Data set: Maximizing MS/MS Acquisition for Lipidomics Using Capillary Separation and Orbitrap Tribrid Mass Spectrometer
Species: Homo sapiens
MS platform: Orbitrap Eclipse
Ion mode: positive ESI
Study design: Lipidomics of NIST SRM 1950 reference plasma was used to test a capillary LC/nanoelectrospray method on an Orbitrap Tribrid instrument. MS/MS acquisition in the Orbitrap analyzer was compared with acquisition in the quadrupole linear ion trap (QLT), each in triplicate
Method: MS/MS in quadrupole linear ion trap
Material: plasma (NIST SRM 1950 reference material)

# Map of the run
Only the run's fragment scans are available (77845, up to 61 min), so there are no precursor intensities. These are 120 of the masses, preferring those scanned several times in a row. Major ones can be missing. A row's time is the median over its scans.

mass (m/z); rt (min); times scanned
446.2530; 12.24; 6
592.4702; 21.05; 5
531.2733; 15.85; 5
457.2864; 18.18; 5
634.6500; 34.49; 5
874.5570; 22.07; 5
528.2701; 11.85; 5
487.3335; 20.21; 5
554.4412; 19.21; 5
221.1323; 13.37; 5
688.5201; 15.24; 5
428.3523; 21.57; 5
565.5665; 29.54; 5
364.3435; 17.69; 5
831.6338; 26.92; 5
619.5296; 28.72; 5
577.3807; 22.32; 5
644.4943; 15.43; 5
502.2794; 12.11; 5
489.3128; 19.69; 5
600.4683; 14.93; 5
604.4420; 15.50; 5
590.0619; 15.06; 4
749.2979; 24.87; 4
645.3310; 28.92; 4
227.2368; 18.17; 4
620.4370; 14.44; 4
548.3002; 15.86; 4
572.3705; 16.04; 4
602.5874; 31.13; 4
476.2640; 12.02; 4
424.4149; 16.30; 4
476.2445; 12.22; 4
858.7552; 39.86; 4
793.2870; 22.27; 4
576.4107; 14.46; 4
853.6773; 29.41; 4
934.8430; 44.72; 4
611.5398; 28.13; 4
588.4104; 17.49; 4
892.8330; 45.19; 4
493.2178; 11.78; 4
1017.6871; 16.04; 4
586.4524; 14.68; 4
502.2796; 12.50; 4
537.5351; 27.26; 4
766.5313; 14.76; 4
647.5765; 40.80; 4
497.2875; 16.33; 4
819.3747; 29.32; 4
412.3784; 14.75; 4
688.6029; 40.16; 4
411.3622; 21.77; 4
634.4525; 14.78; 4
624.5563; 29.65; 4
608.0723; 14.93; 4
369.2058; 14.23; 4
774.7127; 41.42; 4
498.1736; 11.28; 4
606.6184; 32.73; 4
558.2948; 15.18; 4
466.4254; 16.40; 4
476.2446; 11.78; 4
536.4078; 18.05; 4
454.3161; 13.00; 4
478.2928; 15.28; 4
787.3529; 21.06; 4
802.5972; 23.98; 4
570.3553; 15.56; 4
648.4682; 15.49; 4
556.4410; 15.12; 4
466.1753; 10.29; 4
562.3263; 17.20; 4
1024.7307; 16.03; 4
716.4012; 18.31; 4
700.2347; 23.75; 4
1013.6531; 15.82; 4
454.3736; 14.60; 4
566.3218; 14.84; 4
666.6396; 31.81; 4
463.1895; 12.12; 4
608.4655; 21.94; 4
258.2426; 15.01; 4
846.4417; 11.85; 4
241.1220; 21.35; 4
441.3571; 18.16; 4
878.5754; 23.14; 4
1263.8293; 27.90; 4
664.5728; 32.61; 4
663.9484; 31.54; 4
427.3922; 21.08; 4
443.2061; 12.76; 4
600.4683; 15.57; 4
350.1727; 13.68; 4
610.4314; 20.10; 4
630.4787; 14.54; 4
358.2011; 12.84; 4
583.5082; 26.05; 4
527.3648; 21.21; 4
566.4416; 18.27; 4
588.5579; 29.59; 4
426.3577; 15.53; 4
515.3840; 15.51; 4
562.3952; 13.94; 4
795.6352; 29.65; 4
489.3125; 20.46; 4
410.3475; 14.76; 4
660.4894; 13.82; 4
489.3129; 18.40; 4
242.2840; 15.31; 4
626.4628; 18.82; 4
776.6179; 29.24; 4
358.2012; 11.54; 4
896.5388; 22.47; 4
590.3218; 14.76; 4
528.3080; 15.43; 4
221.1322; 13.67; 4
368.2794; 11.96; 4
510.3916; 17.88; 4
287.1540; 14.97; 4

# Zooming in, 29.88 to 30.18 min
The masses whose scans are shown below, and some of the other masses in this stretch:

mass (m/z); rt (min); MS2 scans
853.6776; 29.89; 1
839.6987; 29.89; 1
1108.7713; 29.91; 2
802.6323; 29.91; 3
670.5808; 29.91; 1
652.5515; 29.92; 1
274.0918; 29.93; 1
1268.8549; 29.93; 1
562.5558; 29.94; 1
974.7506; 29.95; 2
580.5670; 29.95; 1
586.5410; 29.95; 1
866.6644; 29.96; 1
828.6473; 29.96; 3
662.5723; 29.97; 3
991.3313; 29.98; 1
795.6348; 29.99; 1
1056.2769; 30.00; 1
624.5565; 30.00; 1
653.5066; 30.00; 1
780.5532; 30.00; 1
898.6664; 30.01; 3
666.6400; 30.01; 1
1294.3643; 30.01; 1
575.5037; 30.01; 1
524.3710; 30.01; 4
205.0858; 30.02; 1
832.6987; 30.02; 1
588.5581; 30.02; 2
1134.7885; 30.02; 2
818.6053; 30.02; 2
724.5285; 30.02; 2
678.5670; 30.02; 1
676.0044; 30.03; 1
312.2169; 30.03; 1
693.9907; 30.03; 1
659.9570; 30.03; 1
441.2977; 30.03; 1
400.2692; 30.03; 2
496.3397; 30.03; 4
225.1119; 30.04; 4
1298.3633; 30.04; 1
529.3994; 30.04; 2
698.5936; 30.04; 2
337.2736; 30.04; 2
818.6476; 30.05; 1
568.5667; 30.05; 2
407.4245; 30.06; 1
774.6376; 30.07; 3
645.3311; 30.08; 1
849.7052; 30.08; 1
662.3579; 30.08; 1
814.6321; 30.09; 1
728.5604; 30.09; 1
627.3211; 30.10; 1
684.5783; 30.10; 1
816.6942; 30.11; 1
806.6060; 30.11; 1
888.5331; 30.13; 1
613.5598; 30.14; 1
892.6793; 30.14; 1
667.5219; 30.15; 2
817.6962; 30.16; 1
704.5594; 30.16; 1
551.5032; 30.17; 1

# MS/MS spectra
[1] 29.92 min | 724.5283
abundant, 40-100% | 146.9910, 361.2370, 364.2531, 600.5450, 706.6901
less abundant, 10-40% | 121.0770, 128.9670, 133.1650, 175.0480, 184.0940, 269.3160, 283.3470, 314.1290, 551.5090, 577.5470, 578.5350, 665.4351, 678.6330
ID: Best ion formula, uncertain: C41H75NO7P+.

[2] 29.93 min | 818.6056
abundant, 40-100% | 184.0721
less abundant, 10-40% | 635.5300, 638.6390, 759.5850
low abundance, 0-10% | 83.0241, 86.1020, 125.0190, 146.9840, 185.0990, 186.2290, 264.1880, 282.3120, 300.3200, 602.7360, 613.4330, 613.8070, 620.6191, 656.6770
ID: Lipid PC O-40:7 (C48H84NO7P, [M+H]+); chains and positions are not fixed.
Peak formulas, by exact mass:
- 184.0721 C5H15NO4P+

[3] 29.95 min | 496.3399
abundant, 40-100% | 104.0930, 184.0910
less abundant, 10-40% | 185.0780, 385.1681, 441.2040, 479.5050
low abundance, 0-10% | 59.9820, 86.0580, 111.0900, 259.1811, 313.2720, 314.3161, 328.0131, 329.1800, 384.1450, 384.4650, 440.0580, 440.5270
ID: The ion is C24H51NO7P+. A better scan would help confirm this. Some main peaks are unassigned, so the spectrum may be mixed.

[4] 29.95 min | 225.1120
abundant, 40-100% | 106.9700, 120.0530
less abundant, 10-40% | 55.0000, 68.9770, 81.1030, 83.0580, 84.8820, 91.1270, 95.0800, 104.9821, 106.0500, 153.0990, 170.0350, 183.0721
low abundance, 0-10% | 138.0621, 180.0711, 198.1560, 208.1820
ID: The ion is C12H17O4+. A better scan would help confirm this. Some main peaks are unassigned, so the spectrum may be mixed.

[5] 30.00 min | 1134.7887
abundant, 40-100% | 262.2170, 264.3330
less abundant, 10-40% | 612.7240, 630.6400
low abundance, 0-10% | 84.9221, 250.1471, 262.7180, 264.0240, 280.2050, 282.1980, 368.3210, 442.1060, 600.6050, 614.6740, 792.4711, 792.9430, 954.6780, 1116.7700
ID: The ion is C60H112NO18+. A better scan would help confirm this.

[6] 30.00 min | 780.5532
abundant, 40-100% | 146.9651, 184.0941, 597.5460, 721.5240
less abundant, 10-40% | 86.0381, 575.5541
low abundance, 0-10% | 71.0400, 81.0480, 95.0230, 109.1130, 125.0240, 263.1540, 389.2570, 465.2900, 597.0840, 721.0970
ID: Best ion formula, uncertain: C42H80NNaO8P+. This ion alone may not settle the call.
Peak formulas, by exact mass:
- 184.0941 C7H15NNaO3+

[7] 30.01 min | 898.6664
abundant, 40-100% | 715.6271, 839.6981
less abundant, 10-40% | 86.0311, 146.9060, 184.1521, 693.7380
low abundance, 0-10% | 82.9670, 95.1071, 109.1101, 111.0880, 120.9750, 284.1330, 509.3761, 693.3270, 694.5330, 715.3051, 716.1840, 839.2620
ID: Best ion formula, uncertain: C52H94NNaO7P+. This ion alone may not settle the call.

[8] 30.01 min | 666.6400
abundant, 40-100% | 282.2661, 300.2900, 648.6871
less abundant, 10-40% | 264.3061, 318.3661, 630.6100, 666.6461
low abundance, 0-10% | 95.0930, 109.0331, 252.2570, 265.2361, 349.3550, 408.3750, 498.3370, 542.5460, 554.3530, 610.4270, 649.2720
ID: Best ion formula, uncertain: C42H84NO4+. Some main peaks are unassigned, so the spectrum may be mixed.

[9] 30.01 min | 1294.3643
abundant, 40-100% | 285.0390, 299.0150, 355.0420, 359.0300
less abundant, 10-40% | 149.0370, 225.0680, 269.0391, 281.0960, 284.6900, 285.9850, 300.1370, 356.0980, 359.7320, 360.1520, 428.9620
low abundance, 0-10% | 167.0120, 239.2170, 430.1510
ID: Reads as siloxane background ion. A better scan would help confirm this.

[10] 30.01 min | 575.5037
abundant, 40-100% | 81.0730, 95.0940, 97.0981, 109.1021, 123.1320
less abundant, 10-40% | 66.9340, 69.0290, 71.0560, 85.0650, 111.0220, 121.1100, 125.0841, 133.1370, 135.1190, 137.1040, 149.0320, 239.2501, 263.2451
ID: Best ion formula, uncertain: C37H67O4+.

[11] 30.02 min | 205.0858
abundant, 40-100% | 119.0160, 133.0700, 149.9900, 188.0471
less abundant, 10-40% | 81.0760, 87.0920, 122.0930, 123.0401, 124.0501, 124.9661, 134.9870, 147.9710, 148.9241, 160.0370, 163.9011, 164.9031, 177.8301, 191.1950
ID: No confident formula. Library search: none.

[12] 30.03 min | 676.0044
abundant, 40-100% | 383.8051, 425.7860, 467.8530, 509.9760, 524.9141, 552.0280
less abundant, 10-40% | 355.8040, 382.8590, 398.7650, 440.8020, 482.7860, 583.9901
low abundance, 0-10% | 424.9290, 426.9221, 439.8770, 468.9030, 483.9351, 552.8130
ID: Reads as inorganic or metal-containing ion.

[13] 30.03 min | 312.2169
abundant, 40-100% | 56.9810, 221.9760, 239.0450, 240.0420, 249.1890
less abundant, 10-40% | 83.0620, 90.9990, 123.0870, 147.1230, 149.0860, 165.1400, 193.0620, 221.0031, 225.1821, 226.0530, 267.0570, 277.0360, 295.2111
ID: Best ion formula, uncertain: C17H30NO4+. Some main peaks are unassigned, so the spectrum may be mixed.

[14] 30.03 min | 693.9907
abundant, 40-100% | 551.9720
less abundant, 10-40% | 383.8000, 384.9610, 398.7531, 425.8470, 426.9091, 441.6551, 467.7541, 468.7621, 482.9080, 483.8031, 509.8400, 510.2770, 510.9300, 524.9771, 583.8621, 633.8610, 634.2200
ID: Reads as inorganic or metal-containing ion.

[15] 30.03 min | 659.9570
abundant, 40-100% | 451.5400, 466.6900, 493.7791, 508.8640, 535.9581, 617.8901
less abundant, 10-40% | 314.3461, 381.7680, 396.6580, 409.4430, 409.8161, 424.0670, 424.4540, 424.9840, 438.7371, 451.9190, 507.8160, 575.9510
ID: Reads as inorganic or metal-containing ion.

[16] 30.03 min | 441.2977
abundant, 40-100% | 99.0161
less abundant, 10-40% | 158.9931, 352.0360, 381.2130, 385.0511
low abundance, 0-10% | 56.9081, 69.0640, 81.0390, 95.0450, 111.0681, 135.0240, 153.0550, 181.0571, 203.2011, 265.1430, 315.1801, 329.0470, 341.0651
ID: Best ion formula, uncertain: C26H42NaO4+. Some main peaks are unassigned, so the spectrum may be mixed.

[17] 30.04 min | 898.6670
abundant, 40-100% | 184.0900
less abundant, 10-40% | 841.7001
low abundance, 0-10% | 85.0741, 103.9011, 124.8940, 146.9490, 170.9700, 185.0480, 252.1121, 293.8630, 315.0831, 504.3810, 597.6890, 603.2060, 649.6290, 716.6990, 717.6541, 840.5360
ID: Best ion formula, uncertain: C52H94NNaO7P+. This ion alone may not settle the call.

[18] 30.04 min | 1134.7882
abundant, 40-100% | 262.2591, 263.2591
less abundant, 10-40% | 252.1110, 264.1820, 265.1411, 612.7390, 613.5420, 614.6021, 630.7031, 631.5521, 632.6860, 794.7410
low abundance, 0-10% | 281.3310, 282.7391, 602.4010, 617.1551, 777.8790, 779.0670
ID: The ion is C60H112NO18+. A better scan would help confirm this.

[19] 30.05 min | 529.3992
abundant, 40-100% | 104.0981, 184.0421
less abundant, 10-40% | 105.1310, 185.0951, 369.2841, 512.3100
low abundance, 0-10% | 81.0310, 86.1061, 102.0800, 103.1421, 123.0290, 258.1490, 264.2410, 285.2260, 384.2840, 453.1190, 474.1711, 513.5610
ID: Best ion formula, uncertain: C32H53N2O4+. A better scan would help confirm this. Some main peaks are unassigned, so the spectrum may be mixed.

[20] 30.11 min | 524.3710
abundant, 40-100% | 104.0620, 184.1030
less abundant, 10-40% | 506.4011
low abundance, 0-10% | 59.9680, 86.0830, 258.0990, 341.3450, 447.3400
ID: Best ion formula, uncertain: C26H55NO7P+. A better scan would help confirm this. Some main peaks are unassigned, so the spectrum may be mixed.

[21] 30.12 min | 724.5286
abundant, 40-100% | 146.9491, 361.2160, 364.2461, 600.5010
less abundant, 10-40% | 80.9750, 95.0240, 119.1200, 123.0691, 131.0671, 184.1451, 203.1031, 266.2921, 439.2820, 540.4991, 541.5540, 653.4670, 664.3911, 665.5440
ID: A weak lead: PE 36:3, C41H76NO8P, [M+H-H2O]+.
Peak formulas, by exact mass:
- 653.4670 C41H66O4P+
- 540.4991 C33H66NO4+
- 439.2820 C21H44O7P+
- 364.2461 C21H34NO4+
- 361.2160 C25H29O2+

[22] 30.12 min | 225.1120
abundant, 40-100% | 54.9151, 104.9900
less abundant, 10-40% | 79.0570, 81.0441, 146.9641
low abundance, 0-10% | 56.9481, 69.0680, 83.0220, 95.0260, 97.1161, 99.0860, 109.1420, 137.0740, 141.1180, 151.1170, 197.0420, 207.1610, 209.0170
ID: The ion is C12H17O4+. A better scan would help confirm this.

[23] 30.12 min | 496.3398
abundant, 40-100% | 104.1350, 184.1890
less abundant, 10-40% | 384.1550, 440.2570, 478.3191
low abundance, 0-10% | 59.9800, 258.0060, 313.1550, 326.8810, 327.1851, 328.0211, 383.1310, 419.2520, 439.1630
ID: Best ion formula, uncertain: C24H51NO7P+. Some main peaks are unassigned, so the spectrum may be mixed.

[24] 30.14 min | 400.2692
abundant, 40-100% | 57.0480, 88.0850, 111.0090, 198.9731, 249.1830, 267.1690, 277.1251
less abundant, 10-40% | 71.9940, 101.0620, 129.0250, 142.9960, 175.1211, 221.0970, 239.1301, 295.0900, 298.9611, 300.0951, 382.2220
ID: Best ion formula, uncertain: C21H38NO6+. Some main peaks are unassigned, so the spectrum may be mixed.

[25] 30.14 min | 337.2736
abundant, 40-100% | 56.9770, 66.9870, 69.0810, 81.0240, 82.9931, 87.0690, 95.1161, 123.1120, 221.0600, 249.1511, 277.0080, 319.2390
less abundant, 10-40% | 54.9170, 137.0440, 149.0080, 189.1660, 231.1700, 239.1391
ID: Best ion formula, uncertain: C21H37O3+. Some main peaks are unassigned, so the spectrum may be mixed.

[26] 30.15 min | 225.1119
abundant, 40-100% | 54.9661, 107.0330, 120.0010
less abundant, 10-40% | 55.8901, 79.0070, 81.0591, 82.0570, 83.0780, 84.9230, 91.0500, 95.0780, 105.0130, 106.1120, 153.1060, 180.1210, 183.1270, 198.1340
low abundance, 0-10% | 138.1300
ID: The ion is C12H17O4+. A better scan would help confirm this. Some main peaks are unassigned, so the spectrum may be mixed.

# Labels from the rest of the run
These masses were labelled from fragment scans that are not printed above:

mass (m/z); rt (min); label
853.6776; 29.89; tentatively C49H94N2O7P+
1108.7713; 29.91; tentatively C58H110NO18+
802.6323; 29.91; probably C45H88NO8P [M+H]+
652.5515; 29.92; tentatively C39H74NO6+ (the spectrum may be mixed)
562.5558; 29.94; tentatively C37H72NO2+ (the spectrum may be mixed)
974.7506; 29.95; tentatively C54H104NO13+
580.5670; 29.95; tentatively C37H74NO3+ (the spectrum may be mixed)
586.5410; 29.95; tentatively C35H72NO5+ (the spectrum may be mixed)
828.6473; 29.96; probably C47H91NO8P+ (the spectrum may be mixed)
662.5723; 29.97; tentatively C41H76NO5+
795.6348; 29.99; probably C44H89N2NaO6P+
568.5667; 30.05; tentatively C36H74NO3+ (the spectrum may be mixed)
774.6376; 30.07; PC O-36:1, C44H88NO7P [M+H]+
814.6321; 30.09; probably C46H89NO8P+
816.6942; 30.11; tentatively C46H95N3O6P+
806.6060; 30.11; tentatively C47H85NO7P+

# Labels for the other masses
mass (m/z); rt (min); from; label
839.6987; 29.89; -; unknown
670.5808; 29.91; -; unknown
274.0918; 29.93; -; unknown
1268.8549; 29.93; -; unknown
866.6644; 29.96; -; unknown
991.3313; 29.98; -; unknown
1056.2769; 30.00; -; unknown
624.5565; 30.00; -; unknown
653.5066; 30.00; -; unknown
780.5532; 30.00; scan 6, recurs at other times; tentatively C42H80NNaO8P+ (perhaps background, or a peak's tail)
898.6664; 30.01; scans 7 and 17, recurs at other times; tentatively C52H94NNaO7P+ (perhaps background, or a peak's tail)
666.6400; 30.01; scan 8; tentatively C42H84NO4+ (the spectrum may be mixed)
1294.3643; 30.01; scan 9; probably a siloxane background ion
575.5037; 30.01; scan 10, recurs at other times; tentatively C37H67O4+ (perhaps background, or a peak's tail)
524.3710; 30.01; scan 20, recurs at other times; tentatively C26H55NO7P+ (the spectrum may be mixed) (perhaps background, or a peak's tail)
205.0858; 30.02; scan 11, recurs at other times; unknown (perhaps background, or a peak's tail)
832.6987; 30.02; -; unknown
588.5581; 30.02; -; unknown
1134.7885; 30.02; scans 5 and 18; probably C60H112NO18+
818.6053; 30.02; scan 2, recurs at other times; PC O-40:7, C48H84NO7P [M+H]+ (perhaps background, or a peak's tail)
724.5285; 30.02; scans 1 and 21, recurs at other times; tentatively PE 36:3, C41H76NO8P [M+H-H2O]+ (perhaps background, or a peak's tail)
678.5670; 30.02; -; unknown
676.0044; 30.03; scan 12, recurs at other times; probably an inorganic or metal-containing ion (perhaps background, or a peak's tail)
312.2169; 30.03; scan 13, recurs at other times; tentatively C17H30NO4+ (the spectrum may be mixed) (perhaps background, or a peak's tail)
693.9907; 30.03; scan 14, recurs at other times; probably an inorganic or metal-containing ion (perhaps background, or a peak's tail)
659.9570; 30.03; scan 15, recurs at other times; probably an inorganic or metal-containing ion (perhaps background, or a peak's tail)
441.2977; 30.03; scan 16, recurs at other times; tentatively C26H42NaO4+ (the spectrum may be mixed) (perhaps background, or a peak's tail)
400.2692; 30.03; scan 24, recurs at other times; tentatively C21H38NO6+ (the spectrum may be mixed) (perhaps background, or a peak's tail)
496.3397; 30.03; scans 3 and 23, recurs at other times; probably C24H51NO7P+ (the spectrum may be mixed) (perhaps background, or a peak's tail)
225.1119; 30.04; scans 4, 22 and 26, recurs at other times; probably C12H17O4+ (the spectrum may be mixed) (perhaps background, or a peak's tail)
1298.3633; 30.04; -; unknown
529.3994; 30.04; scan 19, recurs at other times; tentatively C32H53N2O4+ (the spectrum may be mixed) (perhaps background, or a peak's tail)
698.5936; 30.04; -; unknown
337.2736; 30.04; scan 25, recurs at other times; tentatively C21H37O3+ (the spectrum may be mixed) (perhaps background, or a peak's tail)
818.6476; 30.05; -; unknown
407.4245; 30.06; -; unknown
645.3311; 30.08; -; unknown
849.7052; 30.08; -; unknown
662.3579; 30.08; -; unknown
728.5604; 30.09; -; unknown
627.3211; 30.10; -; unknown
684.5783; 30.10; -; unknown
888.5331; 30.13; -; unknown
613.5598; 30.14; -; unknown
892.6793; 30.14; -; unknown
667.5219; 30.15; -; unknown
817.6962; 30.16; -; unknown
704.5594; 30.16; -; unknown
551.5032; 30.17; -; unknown